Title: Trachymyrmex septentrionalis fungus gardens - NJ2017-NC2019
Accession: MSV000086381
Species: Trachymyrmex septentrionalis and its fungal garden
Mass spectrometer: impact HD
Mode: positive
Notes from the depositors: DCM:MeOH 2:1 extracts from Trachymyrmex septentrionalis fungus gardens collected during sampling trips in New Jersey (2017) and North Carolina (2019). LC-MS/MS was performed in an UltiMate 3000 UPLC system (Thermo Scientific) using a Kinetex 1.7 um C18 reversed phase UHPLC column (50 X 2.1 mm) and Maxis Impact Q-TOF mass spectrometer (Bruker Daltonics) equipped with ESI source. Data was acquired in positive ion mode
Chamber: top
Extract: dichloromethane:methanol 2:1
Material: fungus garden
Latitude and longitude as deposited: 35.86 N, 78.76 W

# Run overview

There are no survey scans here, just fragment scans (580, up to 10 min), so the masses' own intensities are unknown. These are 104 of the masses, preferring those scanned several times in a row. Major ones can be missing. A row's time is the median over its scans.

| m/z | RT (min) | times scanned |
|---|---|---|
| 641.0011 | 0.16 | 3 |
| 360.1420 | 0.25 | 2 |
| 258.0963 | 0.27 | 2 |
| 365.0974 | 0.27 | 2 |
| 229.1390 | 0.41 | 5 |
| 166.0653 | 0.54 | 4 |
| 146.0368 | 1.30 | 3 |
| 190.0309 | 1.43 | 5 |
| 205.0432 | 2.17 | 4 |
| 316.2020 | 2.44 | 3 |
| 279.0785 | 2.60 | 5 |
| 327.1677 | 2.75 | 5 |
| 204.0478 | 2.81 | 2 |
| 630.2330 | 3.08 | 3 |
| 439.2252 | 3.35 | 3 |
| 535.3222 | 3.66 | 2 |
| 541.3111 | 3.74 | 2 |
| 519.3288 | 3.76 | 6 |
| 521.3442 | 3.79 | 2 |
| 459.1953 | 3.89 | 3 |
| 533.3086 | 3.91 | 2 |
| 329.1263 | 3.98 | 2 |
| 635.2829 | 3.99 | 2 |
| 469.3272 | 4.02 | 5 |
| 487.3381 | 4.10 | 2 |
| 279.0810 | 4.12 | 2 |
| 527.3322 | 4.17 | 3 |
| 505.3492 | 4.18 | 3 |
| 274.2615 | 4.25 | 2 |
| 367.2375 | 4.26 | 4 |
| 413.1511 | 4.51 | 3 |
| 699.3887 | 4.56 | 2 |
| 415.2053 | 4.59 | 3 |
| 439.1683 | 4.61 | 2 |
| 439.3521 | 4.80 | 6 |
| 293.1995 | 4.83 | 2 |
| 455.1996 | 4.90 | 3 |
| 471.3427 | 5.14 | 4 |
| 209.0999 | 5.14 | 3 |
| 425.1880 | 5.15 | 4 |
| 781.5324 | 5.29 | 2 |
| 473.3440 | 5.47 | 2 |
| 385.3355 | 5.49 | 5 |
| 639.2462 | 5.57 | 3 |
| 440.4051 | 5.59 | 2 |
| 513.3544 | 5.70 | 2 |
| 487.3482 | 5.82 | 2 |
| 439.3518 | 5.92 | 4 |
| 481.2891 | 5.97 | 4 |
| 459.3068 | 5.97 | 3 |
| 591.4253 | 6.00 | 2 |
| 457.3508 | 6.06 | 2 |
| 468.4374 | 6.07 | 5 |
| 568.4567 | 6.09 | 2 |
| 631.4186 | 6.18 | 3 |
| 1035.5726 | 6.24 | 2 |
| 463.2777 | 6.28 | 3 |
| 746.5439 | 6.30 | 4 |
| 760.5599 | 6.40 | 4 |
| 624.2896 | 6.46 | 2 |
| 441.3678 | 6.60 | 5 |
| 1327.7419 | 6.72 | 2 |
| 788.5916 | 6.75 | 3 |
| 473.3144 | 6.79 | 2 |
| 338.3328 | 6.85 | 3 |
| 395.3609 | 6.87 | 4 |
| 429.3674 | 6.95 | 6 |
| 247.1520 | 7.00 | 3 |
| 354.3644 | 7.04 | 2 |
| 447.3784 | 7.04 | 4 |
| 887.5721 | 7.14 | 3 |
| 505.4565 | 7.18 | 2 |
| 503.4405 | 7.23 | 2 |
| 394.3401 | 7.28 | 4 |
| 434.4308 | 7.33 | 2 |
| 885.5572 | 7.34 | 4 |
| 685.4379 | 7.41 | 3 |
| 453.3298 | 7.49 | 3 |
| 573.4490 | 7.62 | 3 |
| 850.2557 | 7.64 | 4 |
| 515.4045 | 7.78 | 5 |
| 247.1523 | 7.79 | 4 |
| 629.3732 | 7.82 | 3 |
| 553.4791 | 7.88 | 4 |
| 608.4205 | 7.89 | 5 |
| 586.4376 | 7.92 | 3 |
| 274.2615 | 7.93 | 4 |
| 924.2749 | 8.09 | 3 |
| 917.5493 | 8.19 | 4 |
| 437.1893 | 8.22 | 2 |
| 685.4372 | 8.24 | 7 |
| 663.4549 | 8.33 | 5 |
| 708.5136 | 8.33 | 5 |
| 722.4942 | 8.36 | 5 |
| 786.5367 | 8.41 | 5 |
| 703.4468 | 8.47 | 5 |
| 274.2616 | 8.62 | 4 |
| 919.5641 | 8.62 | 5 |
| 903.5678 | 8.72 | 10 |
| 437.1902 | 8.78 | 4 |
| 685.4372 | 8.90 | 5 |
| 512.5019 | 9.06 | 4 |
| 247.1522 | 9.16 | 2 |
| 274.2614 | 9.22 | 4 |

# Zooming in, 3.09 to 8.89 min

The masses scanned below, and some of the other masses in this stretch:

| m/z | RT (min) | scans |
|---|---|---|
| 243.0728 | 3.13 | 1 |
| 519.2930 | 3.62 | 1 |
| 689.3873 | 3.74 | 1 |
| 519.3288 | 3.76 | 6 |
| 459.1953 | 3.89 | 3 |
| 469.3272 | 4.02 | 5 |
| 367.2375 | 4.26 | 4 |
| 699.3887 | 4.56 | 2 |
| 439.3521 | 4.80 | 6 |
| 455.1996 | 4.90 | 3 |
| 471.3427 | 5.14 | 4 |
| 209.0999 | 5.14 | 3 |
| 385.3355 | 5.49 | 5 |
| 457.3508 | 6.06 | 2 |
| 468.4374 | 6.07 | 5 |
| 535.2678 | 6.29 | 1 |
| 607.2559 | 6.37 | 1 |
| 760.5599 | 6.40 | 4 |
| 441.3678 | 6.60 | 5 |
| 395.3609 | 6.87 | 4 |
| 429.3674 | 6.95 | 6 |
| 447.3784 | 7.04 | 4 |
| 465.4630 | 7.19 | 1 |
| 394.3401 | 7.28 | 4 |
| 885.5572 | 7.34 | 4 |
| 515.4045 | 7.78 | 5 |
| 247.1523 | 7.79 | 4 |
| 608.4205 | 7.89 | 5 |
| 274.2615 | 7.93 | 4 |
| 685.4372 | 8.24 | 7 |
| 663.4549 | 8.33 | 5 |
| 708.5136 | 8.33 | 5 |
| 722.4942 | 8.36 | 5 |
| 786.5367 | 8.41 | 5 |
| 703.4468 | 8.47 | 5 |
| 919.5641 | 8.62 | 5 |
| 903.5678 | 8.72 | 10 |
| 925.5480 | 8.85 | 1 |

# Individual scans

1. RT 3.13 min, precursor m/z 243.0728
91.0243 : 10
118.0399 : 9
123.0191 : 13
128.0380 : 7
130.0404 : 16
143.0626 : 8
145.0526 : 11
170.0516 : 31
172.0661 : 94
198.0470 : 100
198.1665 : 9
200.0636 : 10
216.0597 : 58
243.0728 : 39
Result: Small ions: 123.0191 C5H3N2O2+.

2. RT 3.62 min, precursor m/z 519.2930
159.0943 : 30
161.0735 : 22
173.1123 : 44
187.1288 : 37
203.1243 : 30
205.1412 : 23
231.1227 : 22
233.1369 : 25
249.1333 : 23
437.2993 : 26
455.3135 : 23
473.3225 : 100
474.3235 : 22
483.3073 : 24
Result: Not annotated.

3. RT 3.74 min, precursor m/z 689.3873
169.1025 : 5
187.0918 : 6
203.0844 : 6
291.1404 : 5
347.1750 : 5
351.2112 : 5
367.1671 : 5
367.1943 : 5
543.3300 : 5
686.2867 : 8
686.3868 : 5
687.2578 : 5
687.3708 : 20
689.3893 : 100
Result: Best ion formula, uncertain: C36H58NaO11+. A better scan would help confirm this.

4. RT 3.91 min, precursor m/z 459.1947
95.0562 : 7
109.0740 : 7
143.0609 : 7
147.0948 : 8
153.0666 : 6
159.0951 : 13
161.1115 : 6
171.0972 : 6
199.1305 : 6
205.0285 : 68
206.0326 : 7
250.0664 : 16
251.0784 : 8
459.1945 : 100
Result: Small ions: 143.0609 C9H7N2+.

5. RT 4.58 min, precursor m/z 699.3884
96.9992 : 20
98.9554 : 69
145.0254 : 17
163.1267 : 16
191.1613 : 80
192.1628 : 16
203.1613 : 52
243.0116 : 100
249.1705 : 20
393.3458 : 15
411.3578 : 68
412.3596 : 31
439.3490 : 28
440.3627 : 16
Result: Not annotated.

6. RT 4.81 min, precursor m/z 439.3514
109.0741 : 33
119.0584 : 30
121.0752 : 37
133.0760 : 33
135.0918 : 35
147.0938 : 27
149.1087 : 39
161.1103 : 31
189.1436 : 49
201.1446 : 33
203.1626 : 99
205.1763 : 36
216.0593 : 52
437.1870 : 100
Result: Small ions: 135.0918 C8H11N2+, 133.0760 C8H9N2+.

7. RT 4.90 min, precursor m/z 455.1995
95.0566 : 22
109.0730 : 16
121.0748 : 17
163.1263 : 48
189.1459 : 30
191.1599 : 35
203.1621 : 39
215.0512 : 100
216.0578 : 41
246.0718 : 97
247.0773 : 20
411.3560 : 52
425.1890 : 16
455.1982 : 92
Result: Neutral losses: CH2O to 425.1890.

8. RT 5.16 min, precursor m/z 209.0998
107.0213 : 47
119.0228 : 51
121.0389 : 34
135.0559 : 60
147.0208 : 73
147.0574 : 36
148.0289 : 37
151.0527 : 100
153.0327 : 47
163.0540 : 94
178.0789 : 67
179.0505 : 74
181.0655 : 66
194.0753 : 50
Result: Best ion formula, uncertain: C12H17OS+. The call may need more than this one scan. Some main peaks are unassigned, so the spectrum may be mixed.

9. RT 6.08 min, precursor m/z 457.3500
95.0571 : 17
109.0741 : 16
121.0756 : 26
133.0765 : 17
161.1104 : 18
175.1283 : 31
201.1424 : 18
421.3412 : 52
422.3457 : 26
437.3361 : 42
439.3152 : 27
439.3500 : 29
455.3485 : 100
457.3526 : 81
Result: Small ions: 133.0765 C8H9N2+, 121.0756 C7H9N2+.

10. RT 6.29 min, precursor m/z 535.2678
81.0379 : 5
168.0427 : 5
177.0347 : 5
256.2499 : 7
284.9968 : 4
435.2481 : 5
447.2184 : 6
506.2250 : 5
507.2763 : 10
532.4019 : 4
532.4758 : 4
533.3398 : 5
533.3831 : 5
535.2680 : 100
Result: Best ion formula, uncertain: C30H40NaO7+. A better scan would help confirm this.

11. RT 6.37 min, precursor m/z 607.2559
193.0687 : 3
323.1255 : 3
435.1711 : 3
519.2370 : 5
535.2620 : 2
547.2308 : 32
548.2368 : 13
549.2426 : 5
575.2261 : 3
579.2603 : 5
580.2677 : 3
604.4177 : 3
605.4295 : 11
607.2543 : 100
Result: Best ion formula, uncertain: C35H35N4O6+.

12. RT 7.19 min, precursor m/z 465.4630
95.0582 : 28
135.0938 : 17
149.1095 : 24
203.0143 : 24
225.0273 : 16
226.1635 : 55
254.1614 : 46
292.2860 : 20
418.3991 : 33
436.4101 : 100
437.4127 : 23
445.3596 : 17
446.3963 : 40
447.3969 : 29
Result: No annotation.

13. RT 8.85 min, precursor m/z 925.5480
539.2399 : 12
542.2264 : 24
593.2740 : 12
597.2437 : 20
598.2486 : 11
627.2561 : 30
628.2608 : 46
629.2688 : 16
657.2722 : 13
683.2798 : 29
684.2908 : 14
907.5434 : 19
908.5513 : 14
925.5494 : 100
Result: Composition C55H74N4NaO7+; not identified further. Another ion of the same compound would help confirm this.

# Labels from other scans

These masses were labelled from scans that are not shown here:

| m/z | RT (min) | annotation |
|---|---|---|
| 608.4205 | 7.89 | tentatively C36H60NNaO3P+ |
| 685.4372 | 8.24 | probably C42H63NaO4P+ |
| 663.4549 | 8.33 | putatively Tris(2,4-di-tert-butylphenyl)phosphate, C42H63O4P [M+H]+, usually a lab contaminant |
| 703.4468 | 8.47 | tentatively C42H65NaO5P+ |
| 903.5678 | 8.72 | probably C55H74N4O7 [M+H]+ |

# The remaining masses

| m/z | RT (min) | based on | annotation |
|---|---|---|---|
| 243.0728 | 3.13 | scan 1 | unknown |
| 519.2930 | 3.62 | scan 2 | unknown |
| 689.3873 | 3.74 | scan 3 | tentatively C36H58NaO11+ |
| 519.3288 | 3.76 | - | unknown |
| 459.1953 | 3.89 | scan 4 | unknown |
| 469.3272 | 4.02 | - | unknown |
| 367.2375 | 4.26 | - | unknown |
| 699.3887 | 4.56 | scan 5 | unknown |
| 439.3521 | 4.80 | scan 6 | unknown |
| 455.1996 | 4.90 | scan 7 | unknown |
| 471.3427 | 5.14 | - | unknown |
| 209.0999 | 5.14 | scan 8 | tentatively C12H17OS+ (the spectrum may be mixed) |
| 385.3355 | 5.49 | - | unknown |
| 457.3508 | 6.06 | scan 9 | unknown |
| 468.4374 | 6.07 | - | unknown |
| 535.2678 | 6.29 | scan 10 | tentatively C30H40NaO7+ |
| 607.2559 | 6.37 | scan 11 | tentatively C35H35N4O6+ |
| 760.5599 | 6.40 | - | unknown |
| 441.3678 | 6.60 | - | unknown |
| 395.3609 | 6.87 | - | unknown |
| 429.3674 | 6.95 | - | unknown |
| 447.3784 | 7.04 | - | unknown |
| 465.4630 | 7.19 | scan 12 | unknown |
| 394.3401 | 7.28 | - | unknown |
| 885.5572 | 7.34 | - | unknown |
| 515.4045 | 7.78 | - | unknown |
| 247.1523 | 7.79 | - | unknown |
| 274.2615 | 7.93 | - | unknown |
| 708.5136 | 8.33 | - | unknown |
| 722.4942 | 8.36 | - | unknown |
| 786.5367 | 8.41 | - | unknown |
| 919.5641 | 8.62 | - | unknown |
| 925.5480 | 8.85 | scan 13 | probably C55H74N4NaO7+ |